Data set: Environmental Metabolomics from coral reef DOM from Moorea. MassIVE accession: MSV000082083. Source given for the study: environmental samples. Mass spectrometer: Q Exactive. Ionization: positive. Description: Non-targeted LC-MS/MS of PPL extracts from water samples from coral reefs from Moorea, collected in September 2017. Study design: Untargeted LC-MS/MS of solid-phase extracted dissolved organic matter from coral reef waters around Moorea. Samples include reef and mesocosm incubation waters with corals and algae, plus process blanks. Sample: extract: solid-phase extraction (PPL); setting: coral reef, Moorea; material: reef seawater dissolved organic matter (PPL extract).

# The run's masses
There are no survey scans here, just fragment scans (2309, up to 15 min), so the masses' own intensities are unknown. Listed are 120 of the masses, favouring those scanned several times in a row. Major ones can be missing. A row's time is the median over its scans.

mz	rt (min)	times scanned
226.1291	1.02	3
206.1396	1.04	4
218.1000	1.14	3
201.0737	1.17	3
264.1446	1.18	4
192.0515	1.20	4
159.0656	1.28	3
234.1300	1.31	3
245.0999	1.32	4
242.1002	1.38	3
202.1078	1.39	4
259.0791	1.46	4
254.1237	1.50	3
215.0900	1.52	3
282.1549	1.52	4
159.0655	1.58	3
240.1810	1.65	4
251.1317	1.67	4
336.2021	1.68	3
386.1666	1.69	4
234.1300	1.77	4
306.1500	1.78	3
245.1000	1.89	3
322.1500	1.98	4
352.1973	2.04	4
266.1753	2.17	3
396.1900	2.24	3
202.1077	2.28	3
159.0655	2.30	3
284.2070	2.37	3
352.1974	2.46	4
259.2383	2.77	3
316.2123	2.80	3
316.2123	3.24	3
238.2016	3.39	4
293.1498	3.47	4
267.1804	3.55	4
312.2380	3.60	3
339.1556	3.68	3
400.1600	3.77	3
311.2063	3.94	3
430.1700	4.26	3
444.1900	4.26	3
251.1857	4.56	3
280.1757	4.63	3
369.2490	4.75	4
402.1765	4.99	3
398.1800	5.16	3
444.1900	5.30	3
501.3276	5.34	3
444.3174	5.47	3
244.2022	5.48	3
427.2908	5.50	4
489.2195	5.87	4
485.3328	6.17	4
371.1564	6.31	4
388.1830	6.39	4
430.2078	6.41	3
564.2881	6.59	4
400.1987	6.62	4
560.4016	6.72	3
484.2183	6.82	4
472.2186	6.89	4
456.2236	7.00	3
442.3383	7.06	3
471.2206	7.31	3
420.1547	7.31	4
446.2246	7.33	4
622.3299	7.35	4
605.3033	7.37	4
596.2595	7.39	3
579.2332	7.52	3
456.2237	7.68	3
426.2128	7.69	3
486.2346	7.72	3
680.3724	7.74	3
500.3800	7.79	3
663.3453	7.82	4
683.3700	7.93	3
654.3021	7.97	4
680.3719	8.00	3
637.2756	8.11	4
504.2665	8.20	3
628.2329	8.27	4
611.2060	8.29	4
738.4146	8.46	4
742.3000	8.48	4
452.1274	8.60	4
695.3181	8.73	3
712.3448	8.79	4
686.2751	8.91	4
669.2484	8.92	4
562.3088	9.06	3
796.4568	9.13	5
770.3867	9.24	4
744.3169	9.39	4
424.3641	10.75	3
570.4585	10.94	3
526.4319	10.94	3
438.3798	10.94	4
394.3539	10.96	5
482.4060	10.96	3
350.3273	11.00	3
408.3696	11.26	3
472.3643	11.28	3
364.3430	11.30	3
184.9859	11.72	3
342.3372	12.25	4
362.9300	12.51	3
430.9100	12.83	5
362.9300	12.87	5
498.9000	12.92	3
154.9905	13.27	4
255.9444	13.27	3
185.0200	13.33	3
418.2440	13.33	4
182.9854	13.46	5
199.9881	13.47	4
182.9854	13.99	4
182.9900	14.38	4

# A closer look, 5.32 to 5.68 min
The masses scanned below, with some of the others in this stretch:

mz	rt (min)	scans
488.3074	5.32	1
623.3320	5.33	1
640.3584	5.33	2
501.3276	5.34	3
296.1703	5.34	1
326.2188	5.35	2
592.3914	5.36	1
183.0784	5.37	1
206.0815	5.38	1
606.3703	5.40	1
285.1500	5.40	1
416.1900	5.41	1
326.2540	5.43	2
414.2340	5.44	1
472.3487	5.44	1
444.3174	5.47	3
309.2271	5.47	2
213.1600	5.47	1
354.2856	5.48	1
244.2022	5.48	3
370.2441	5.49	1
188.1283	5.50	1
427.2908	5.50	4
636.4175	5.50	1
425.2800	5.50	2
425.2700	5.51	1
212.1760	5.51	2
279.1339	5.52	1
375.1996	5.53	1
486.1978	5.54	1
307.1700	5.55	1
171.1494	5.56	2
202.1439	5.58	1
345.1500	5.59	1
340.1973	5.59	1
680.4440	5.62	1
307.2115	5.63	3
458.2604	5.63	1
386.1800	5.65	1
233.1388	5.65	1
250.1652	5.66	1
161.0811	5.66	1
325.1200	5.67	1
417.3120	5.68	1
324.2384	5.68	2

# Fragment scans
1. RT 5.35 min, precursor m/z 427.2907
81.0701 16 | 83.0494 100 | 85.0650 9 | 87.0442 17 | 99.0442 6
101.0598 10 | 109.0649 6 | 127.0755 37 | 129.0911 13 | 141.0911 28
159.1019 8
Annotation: C20H43O9+; most likely C20H42O9 as [M+H]+. No structure assigned.
Fragment ions: m/z 159.1019 C8H15O3+ | m/z 141.0911 C8H13O2+ | m/z 129.0911 C7H13O2+ | m/z 127.0755 C7H11O2+ | m/z 109.0649 C7H9O+ | m/z 101.0598 C5H9O2+ | m/z 99.0442 C5H7O2+ | m/z 87.0442 C4H7O2+ | m/z 85.0650 C5H9O+ | m/z 83.0494 C5H7O+ | m/z 81.0701 C6H9+
Candidates for C20H42O9 [M+H]+, with the chance of each: CC(O)COCC(COCC(C)O)(COCC(C)O)COCC(C)OCC(C)O: 44% | CC(O)COCC(CO)(COCC(C)OCC(C)O)COCC(C)OCC(C)O: 18% | other: 38%

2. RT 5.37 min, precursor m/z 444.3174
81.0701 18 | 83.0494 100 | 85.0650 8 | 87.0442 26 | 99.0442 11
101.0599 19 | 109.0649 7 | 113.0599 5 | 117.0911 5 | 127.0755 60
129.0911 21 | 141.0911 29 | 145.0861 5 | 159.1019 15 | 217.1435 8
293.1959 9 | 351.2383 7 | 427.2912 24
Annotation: Appears at about the same time as scan 1, and together they fit one molecule, C20H42O9, as [M+H]+ there and [M+NH4]+ here. [M+NH4]+ of C20H42O9; a weak lead is CC(O)COCC(COCC(C)O)(COCC(C)O)COCC(C)OCC(C)O or something close to it. Class: Organooxygen compounds.
Fragment ions: m/z 427.2912 C20H43O9+ | m/z 351.2383 C17H35O7+ | m/z 217.1435 C11H21O4+ | m/z 159.1019 C8H15O3+ | m/z 145.0861 C7H13O3+ | m/z 141.0911 C8H13O2+ | m/z 129.0911 C7H13O2+ | m/z 127.0755 C7H11O2+ | m/z 117.0911 C6H13O2+ | m/z 113.0599 C6H9O2+ | m/z 109.0649 C7H9O+ | m/z 101.0599 C5H9O2+ | m/z 99.0442 C5H7O2+ | m/z 87.0442 C4H7O2+ | m/z 85.0650 C5H9O+ | m/z 83.0494 C5H7O+ | m/z 81.0701 C6H9+
Candidates for C20H42O9 [M+NH4]+, with the chance of each: CC(O)COCC(COCC(C)O)(COCC(C)O)COCC(C)OCC(C)O: 33% | CC(O)COCC(CO)(COCC(C)OCC(C)O)COCC(C)OCC(C)O: 14% | other: 53%

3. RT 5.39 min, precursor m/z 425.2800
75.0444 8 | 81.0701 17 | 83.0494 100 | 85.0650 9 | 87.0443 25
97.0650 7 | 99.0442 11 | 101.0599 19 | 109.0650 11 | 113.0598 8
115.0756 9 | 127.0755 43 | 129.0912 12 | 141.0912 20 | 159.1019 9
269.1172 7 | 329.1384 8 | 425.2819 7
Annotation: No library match. No confident formula. By mass alone: 159.1019 C8H15O3+, 141.0912 C8H13O2+, 129.0912 C7H13O2+, 127.0755 C7H11O2+, 115.0756 C6H11O2+, 113.0598 C6H9O2+, 109.0650 C7H9O+, 101.0599 C5H9O2+, 99.0442 C5H7O2+, 97.0650 C6H9O+, 87.0443 C4H7O2+, 85.0650 C5H9O+, 83.0494 C5H7O+, 81.0701 C6H9+, 75.0444 C3H7O2+.

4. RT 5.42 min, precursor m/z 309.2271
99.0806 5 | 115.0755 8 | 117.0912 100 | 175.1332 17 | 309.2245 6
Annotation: [M+H]+ of C15H32O6; a weak lead is PPG (5), CC(O)COC(C)COC(C)COC(C)COC(C)CO or something close to it. Class: Organooxygen compounds.
Fragment ions: m/z 309.2245 precursor | m/z 175.1332 C9H19O3+ | m/z 117.0912 C6H13O2+ | m/z 115.0755 C6H11O2+ | m/z 99.0806 C6H11O+
Candidates for C15H32O6 [M+H]+, with the chance of each: PPG (5), CC(O)COC(C)COC(C)COC(C)COC(C)CO: 20% | OCCCOCCCOCCCOCCCOCCCO: 10% | CC(O)COCC(C)OC(C)COCC(C)OC(C)CO: 8% | CC(O)COC(C)COCC(C)OCC(C)OCC(C)O: 5% | CC(O)COCC(C)OCC(C)OCC(C)OCC(C)O (in silico): 3% | other: 54%

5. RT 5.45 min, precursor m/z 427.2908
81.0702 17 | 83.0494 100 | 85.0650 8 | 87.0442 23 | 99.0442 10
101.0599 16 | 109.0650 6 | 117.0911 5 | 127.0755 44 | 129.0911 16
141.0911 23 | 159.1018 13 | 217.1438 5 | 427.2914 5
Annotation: Elutes with scan 2, and the two masses fit one molecule, C20H42O9, as [M+NH4]+ there and [M+H]+ here. That would make the ion C20H43O9+.
Fragment ions: m/z 427.2914 precursor | m/z 217.1438 C11H21O4+ | m/z 159.1018 C8H15O3+ | m/z 141.0911 C8H13O2+ | m/z 129.0911 C7H13O2+ | m/z 127.0755 C7H11O2+ | m/z 117.0911 C6H13O2+ | m/z 109.0650 C7H9O+ | m/z 101.0599 C5H9O2+ | m/z 99.0442 C5H7O2+ | m/z 87.0442 C4H7O2+ | m/z 85.0650 C5H9O+ | m/z 83.0494 C5H7O+ | m/z 81.0702 C6H9+
Candidates for C20H42O9 [M+H]+, with the chance of each: CC(O)COCC(COCC(C)O)(COCC(C)O)COCC(C)OCC(C)O: 44% | CC(O)COCC(CO)(COCC(C)OCC(C)O)COCC(C)OCC(C)O: 18% | other: 38%

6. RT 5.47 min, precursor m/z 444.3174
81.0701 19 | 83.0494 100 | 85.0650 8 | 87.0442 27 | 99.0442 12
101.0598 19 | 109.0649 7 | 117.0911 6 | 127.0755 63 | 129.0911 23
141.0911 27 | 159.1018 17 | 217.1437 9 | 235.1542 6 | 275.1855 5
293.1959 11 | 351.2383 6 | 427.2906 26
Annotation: Elutes with scan 1, and together they fit one molecule, C20H42O9, as [M+H]+ there and [M+NH4]+ here. [M+NH4]+ of C20H42O9; a weak lead is CC(O)COCC(COCC(C)O)(COCC(C)O)COCC(C)OCC(C)O or something close to it. Class: Organooxygen compounds.
Fragment ions: m/z 427.2906 C20H43O9+ | m/z 351.2383 C17H35O7+ | m/z 235.1542 C11H23O5+ | m/z 217.1437 C11H21O4+ | m/z 159.1018 C8H15O3+ | m/z 141.0911 C8H13O2+ | m/z 129.0911 C7H13O2+ | m/z 127.0755 C7H11O2+ | m/z 117.0911 C6H13O2+ | m/z 109.0649 C7H9O+ | m/z 101.0598 C5H9O2+ | m/z 99.0442 C5H7O2+ | m/z 87.0442 C4H7O2+ | m/z 85.0650 C5H9O+ | m/z 83.0494 C5H7O+ | m/z 81.0701 C6H9+
Candidates for C20H42O9 [M+NH4]+, with the chance of each: CC(O)COCC(COCC(C)O)(COCC(C)O)COCC(C)OCC(C)O: 33% | CC(O)COCC(CO)(COCC(C)OCC(C)O)COCC(C)OCC(C)O: 14% | other: 53%

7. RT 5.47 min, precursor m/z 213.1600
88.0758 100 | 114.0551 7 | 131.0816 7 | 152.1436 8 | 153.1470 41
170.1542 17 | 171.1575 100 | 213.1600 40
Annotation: Composition C11H21N2O2+; not identified further. A better scan would help confirm this.

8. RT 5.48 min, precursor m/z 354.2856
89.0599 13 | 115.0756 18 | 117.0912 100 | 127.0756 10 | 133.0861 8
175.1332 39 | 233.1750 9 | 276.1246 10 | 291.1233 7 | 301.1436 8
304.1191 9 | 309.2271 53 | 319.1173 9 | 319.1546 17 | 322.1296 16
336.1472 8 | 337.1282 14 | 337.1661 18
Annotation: C17H40NO6+; most likely C17H36O6 as [M+NH4]+. No structure assigned. A better scan would help confirm this.
Fragment ions: m/z 309.2271 C15H33O6+ | m/z 175.1332 C9H19O3+ | m/z 133.0861 C6H13O3+ | m/z 127.0756 C7H11O2+ | m/z 117.0912 C6H13O2+ | m/z 115.0756 C6H11O2+ | m/z 89.0599 C4H9O2+

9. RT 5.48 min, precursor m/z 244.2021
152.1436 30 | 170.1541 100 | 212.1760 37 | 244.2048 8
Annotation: Composition C12H26N3O2+; not identified further.
Fragment ions: m/z 244.2048 precursor | m/z 212.1760 C11H22N3O+ | m/z 170.1541 C10H20NO+ | m/z 152.1436 C10H18N+

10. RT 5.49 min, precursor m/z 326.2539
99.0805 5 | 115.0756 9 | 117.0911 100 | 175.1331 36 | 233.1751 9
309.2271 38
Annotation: Comes out with scan 4, and the two masses fit one molecule, C15H32O6, as [M+H]+ there and [M+NH4]+ here. [M+NH4]+ of C15H32O6; a weak lead is PPG (5), CC(O)COC(C)COC(C)COC(C)COC(C)CO or something close to it. Class: Organooxygen compounds.
Fragment ions: m/z 309.2271 C15H33O6+ | m/z 233.1751 C12H25O4+ | m/z 175.1331 C9H19O3+ | m/z 117.0911 C6H13O2+ | m/z 115.0756 C6H11O2+ | m/z 99.0805 C6H11O+
Candidates for C15H32O6 [M+NH4]+, with the chance of each: PPG (5), CC(O)COC(C)COC(C)COC(C)COC(C)CO: 33% | OCCCOCCCOCCCOCCCOCCCO: 22% | CC(O)COCC(C)OCC(C)OCC(C)OCC(C)O (in silico): 6% | CC(O)COC(C)COCC(C)OCC(C)OCC(C)O: 4% | CC(O)COCC(C)OC(C)COCC(C)OC(C)CO: 3% | other: 32%

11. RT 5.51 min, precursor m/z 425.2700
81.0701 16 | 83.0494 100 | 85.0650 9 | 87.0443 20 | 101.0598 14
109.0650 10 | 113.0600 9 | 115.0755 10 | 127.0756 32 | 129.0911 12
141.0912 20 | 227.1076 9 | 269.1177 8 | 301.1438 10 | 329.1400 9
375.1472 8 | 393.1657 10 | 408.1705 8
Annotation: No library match. Candidate ion formulas, none certain: C27H37O4+ 0.41. By mass alone: 141.0912 C8H13O2+, 129.0911 C7H13O2+, 127.0756 C7H11O2+, 115.0755 C6H11O2+, 113.0600 C6H9O2+, 109.0650 C7H9O+, 101.0598 C5H9O2+, 87.0443 C4H7O2+, 85.0650 C5H9O+, 83.0494 C5H7O+, 81.0701 C6H9+.

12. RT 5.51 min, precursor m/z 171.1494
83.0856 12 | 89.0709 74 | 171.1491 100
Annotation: C9H19N2O+; most likely C9H18N2O as [M+H]+. No structure assigned.
Fragment ions: m/z 171.1491 precursor | m/z 89.0709 C3H9N2O+ | m/z 83.0856 C6H11+
Candidates for C9H18N2O [M+H]+, with the chance of each: 2-amino-N-cyclohexylpropanamide, CC(N)C(=O)NC1CCCCC1: 8% | 2-(methylamino)-N-(1-methylcyclopentyl)acetamide, CNCC(=O)NC1(C)CCCC1: 4% | 1-Cyclohexyl-3-ethylurea, CCNC(=O)NC1CCCCC1: 4% | other: 84%

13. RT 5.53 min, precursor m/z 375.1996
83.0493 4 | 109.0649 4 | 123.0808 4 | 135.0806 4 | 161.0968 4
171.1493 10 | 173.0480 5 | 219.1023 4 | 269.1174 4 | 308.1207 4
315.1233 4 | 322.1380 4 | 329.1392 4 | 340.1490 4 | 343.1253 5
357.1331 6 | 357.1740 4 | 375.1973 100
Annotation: Ion formula probably C22H31O3S+. A better scan would help confirm this.
Fragment ions: m/z 375.1973 precursor | m/z 269.1174 C17H17O3+ | m/z 219.1023 C13H15O3+ | m/z 161.0968 C11H13O+ | m/z 135.0806 C9H11O+ | m/z 123.0808 C8H11O+ | m/z 109.0649 C7H9O+ | m/z 83.0493 C5H7O+
Candidates for C22H30O3S [M+H]+, with the chance of each: 7 -thiospironolactone, CC12CCC(=O)C=C1CC(S)C1C2CCC2(C)C1CCC21CCC(=O)O1: 32% | other: 68%

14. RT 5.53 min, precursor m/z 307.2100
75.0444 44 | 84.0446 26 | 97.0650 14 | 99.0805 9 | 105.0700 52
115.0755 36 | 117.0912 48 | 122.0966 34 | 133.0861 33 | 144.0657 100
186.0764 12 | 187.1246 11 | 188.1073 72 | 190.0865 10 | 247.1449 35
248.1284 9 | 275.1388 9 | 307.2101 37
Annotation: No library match. No confident formula. By mass alone: 133.0861 C6H13O3+, 122.0966 C8H12N+, 117.0912 C6H13O2+, 115.0755 C6H11O2+, 105.0700 C8H9+, 99.0805 C6H11O+, 97.0650 C6H9O+, 84.0446 C4H6NO+, 75.0444 C3H7O2+.

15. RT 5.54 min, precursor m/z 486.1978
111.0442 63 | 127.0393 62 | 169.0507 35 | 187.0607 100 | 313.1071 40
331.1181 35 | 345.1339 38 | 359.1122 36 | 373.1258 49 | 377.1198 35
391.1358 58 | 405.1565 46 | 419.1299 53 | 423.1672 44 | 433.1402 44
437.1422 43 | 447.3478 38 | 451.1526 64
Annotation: C22H32NO11+; most likely C22H28O11 as [M+NH4]+. No structure assigned. A better scan would help confirm this.
Fragment ions: m/z 423.1672 C21H27O9+ | m/z 405.1565 C21H25O8+ | m/z 359.1122 C19H19O7+ | m/z 345.1339 C19H21O6+ | m/z 187.0607 C8H11O5+ | m/z 169.0507 C8H9O4+ | m/z 127.0393 C6H7O3+ | m/z 111.0442 C6H7O2+

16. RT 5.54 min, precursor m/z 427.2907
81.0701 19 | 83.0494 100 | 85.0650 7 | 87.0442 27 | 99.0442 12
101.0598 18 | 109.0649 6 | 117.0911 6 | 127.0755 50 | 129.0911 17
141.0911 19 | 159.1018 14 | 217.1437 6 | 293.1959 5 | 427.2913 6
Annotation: Appears at about the same time as scan 2, and together they fit one molecule, C20H42O9, as [M+NH4]+ there and [M+H]+ here. So this ion is probably C20H43O9+.
Fragment ions: m/z 427.2913 precursor | m/z 293.1959 C14H29O6+ | m/z 217.1437 C11H21O4+ | m/z 159.1018 C8H15O3+ | m/z 141.0911 C8H13O2+ | m/z 129.0911 C7H13O2+ | m/z 127.0755 C7H11O2+ | m/z 117.0911 C6H13O2+ | m/z 109.0649 C7H9O+ | m/z 101.0598 C5H9O2+ | m/z 99.0442 C5H7O2+ | m/z 87.0442 C4H7O2+ | m/z 85.0650 C5H9O+ | m/z 83.0494 C5H7O+ | m/z 81.0701 C6H9+
Candidates for C20H42O9 [M+H]+, with the chance of each: CC(O)COCC(COCC(C)O)(COCC(C)O)COCC(C)OCC(C)O: 44% | CC(O)COCC(CO)(COCC(C)OCC(C)O)COCC(C)OCC(C)O: 18% | other: 38%

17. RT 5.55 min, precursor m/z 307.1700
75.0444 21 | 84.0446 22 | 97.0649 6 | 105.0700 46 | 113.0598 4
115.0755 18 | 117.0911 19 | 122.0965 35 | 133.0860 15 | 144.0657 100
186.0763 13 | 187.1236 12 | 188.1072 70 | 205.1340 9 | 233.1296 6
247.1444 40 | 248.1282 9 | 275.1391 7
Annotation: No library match. No confident formula. By mass alone: 144.0657 C6H10NO3+, 133.0860 C6H13O3+, 122.0965 C8H12N+, 117.0911 C6H13O2+, 115.0755 C6H11O2+, 105.0700 C8H9+, 97.0649 C6H9O+, 84.0446 C4H6NO+, 75.0444 C3H7O2+.

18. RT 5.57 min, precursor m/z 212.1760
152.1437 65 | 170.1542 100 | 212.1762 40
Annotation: Composition C11H22N3O+; not identified further.
Fragment ions: m/z 212.1762 precursor | m/z 170.1542 C10H20NO+ | m/z 152.1437 C10H18N+

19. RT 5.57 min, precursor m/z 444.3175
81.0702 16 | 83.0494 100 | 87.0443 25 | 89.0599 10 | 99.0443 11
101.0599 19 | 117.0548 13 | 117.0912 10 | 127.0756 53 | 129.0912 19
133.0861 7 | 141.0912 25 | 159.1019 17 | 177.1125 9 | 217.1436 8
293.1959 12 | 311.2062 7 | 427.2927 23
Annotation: This mass peaks at the same time as that of scan 1, and the two masses fit one molecule, C20H42O9, as [M+H]+ there and [M+NH4]+ here. [M+NH4]+ of C20H42O9; a weak lead is CC(O)COCC(COCC(C)O)(COCC(C)O)COCC(C)OCC(C)O or something close to it. Class: Organooxygen compounds.
Fragment ions: m/z 427.2927 C20H43O9+ | m/z 311.2062 C14H31O7+ | m/z 217.1436 C11H21O4+ | m/z 177.1125 C8H17O4+ | m/z 159.1019 C8H15O3+ | m/z 141.0912 C8H13O2+ | m/z 133.0861 C6H13O3+ | m/z 129.0912 C7H13O2+ | m/z 127.0756 C7H11O2+ | m/z 117.0912 C6H13O2+ | m/z 117.0548 C5H9O3+ | m/z 101.0599 C5H9O2+ | m/z 99.0443 C5H7O2+ | m/z 89.0599 C4H9O2+ | m/z 87.0443 C4H7O2+ | m/z 83.0494 C5H7O+ | m/z 81.0702 C6H9+
Candidates for C20H42O9 [M+NH4]+, with the chance of each: CC(O)COCC(COCC(C)O)(COCC(C)O)COCC(C)OCC(C)O: 33% | CC(O)COCC(CO)(COCC(C)OCC(C)O)COCC(C)OCC(C)O: 14% | other: 53%

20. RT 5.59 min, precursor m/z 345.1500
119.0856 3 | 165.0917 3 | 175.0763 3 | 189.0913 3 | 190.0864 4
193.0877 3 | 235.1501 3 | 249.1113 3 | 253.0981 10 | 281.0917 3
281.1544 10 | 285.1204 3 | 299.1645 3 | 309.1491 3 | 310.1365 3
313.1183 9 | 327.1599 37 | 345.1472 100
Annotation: Probably not a sample metabolite as such: calcium adduct ion, CaC16H30O3Cl+.

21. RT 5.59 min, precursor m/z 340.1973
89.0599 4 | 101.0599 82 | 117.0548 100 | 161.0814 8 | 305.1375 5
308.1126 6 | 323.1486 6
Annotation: C14H30NO8+; most likely C14H26O8 as [M+NH4]+. No structure assigned.
Fragment ions: m/z 161.0814 C7H13O4+ | m/z 117.0548 C5H9O3+ | m/z 101.0599 C5H9O2+ | m/z 89.0599 C4H9O2+
Candidates for C14H26O8 [M+NH4]+, with the chance of each: COC(=O)COCCOCCOCCOCCOCC(C)=O (in silico): 13% | COC(=O)CCOCCOCCOCCOCCC(=O)OC: 3% | O=CCCOCCOCCOCCOCCOCCC(=O)O: 3% | other: 81%

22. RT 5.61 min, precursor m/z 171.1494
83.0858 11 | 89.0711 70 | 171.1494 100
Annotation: C9H19N2O+; most likely C9H18N2O as [M+H]+. No structure assigned.
Fragment ions: m/z 171.1494 precursor | m/z 89.0711 C3H9N2O+ | m/z 83.0858 C6H11+
Candidates for C9H18N2O [M+H]+, with the chance of each: 3-Cyclohexyl-1,1-dimethylurea, CN(C)C(=O)NC1CCCCC1: 14% | 1-Cyclohexyl-3-ethylurea, CCNC(=O)NC1CCCCC1: 5% | other: 81%

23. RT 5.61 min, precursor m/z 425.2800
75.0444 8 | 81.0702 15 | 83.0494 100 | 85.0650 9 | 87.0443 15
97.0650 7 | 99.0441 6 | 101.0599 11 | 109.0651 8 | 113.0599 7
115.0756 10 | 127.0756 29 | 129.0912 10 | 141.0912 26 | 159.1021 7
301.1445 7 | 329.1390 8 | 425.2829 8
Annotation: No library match. No confident formula. By mass alone: 159.1021 C8H15O3+, 141.0912 C8H13O2+, 129.0912 C7H13O2+, 127.0756 C7H11O2+, 115.0756 C6H11O2+, 113.0599 C6H9O2+, 109.0651 C7H9O+, 101.0599 C5H9O2+, 99.0441 C5H7O2+, 97.0650 C6H9O+, 87.0443 C4H7O2+, 85.0650 C5H9O+, 83.0494 C5H7O+, 81.0702 C6H9+, 75.0444 C3H7O2+.

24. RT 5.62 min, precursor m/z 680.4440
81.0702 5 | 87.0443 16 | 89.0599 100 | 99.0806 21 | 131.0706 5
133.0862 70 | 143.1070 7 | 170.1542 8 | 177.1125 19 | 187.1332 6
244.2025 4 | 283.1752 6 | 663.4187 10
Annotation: [M+NH4]+ of C30H62O15; a weak lead is OCCOCCOCCOCCOCCOCCOCCCCOCCOCCOCCOCCOCCOCCOCCO or something close to it. Class: Organooxygen compounds.
Fragment ions: m/z 663.4187 C30H63O15+ | m/z 283.1752 C12H27O7+ | m/z 187.1332 C10H19O3+ | m/z 177.1125 C8H17O4+ | m/z 170.1542 C10H20NO+ | m/z 143.1070 C8H15O2+ | m/z 133.0862 C6H13O3+ | m/z 131.0706 C6H11O3+ | m/z 99.0806 C6H11O+ | m/z 89.0599 C4H9O2+ | m/z 87.0443 C4H7O2+ | m/z 81.0702 C6H9+

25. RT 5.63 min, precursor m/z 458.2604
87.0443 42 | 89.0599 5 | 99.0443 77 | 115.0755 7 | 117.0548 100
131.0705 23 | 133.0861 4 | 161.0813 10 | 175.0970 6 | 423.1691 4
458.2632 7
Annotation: C19H40NO11+; most likely C19H36O11 as [M+NH4]+. No structure assigned. Class: Carboxylic acids and derivatives.
Fragment ions: m/z 458.2632 precursor | m/z 175.0970 C8H15O4+ | m/z 161.0813 C7H13O4+ | m/z 133.0861 C6H13O3+ | m/z 131.0705 C6H11O3+ | m/z 117.0548 C5H9O3+ | m/z 115.0755 C6H11O2+ | m/z 99.0443 C5H7O2+ | m/z 89.0599 C4H9O2+ | m/z 87.0443 C4H7O2+
Candidates for C19H36O11 [M+NH4]+, with the chance of each: COC(=O)CCOCCOCCOCCOCCOCCOCCOCCC(=O)O: 22% | COC(=O)CCOCCOCCOCCOCCOCCOCCOCC(=O)OC: 14% | other: 64%

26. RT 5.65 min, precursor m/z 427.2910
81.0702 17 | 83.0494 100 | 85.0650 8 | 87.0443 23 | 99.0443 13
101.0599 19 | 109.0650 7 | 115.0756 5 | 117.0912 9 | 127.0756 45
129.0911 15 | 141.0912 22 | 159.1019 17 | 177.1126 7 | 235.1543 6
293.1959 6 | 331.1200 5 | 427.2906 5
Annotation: This mass peaks at the same time as that of scan 2, and the two masses fit one molecule, C20H42O9, as [M+NH4]+ there and [M+H]+ here. The ion is then C20H43O9+.
Fragment ions: m/z 427.2906 precursor | m/z 293.1959 C14H29O6+ | m/z 235.1543 C11H23O5+ | m/z 177.1126 C8H17O4+ | m/z 159.1019 C8H15O3+ | m/z 141.0912 C8H13O2+ | m/z 129.0911 C7H13O2+ | m/z 127.0756 C7H11O2+ | m/z 117.0912 C6H13O2+ | m/z 115.0756 C6H11O2+ | m/z 109.0650 C7H9O+ | m/z 101.0599 C5H9O2+ | m/z 99.0443 C5H7O2+ | m/z 87.0443 C4H7O2+ | m/z 85.0650 C5H9O+ | m/z 83.0494 C5H7O+ | m/z 81.0702 C6H9+
Candidates for C20H42O9 [M+H]+, with the chance of each: CC(O)COCC(COCC(C)O)(COCC(C)O)COCC(C)OCC(C)O: 44% | CC(O)COCC(CO)(COCC(C)OCC(C)O)COCC(C)OCC(C)O: 18% | other: 38%

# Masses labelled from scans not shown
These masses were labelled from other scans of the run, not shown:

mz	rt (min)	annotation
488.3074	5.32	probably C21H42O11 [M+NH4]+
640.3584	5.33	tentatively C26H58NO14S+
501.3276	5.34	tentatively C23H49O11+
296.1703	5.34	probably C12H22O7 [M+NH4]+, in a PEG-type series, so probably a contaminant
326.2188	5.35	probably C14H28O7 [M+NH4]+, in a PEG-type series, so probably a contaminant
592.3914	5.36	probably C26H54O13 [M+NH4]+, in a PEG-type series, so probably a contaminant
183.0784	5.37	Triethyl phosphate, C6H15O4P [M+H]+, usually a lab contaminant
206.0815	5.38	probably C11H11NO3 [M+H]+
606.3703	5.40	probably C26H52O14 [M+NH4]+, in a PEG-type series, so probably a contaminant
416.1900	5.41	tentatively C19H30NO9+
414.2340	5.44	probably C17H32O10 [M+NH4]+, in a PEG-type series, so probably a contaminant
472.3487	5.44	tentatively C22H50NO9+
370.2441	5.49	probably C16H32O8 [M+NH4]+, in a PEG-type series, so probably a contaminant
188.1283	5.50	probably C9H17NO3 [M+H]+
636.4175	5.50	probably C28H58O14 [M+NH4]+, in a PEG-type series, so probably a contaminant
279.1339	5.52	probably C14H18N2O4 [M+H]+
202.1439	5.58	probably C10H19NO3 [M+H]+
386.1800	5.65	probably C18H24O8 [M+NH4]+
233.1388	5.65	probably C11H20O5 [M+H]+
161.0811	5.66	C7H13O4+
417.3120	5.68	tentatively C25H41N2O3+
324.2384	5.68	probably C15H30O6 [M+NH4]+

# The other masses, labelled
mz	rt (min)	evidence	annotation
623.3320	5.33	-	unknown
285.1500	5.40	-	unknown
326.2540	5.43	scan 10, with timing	probably [M+NH4]+ of the molecule that gives 309.2271 (tentatively PPG (5) or an isomer), usually a lab contaminant
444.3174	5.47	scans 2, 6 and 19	tentatively CC(O)COCC(COCC(C)O)(COCC(C)O)COCC(C)OCC(C)O or an isomer, C20H42O9 [M+NH4]+, usually a lab contaminant
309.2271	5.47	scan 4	tentatively PPG (5) or an isomer, C15H32O6 [M+H]+, usually a lab contaminant
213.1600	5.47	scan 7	probably C11H21N2O2+
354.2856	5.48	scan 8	probably C17H36O6 [M+NH4]+
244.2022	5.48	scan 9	C12H26N3O2+
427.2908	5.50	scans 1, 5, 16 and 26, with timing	probably [M+H]+ of the molecule that gives 444.3174 (tentatively CC(O)COCC(COCC(C)O)(COCC(C)O)COCC(C)OCC(C)O or an isomer), usually a lab contaminant
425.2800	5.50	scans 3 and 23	unknown
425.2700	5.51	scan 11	unknown
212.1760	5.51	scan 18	C11H22N3O+
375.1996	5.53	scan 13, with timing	tentatively C22H31O3S+, though it may just be [M+Na]+ of the molecule that gives 370.2441 (C16H32O8)
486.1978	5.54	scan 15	probably C22H28O11 [M+NH4]+
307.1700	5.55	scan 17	unknown
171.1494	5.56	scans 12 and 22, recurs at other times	probably C9H18N2O [M+H]+ (perhaps background, or a peak's tail)
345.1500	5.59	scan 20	probably a calcium adduct ion
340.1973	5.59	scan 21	probably C14H26O8 [M+NH4]+, in a PEG-type series, so probably a contaminant
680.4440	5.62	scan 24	tentatively OCCOCCOCCOCCOCCOCCOCCCCOCCOCCOCCOCCOCCOCCOCCO or an isomer, C30H62O15 [M+NH4]+, usually a lab contaminant
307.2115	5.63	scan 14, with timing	probably [M+H]+ of the molecule that gives 324.2384 (C15H30O6)
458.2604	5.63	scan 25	probably C19H36O11 [M+NH4]+, in a PEG-type series, so probably a contaminant
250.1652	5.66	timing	probably [M+NH4]+ of the molecule that gives 233.1388 (C11H20O5)
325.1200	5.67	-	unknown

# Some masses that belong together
- At 5.47 min, 2 masses probably come from one molecule, tentatively CC(O)COCC(COCC(C)O)(COCC(C)O)COCC(C)OCC(C)O or an isomer (C20H42O9), usually a lab contaminant: 444.3174 [M+NH4]+ and 427.2908 [M+H]+.
- At 5.47 min, 2 masses probably come from one molecule, tentatively PPG (5) or an isomer (C15H32O6), usually a lab contaminant: 309.2271 [M+H]+ and 326.2540 [M+NH4]+.
- At 5.65 min, 2 masses probably come from one molecule, C11H20O5: 233.1388 [M+H]+ and 250.1652 [M+NH4]+.
- At 5.68 min, 2 masses probably come from one molecule, C15H30O6: 324.2384 [M+NH4]+ and 307.2115 [M+H]+.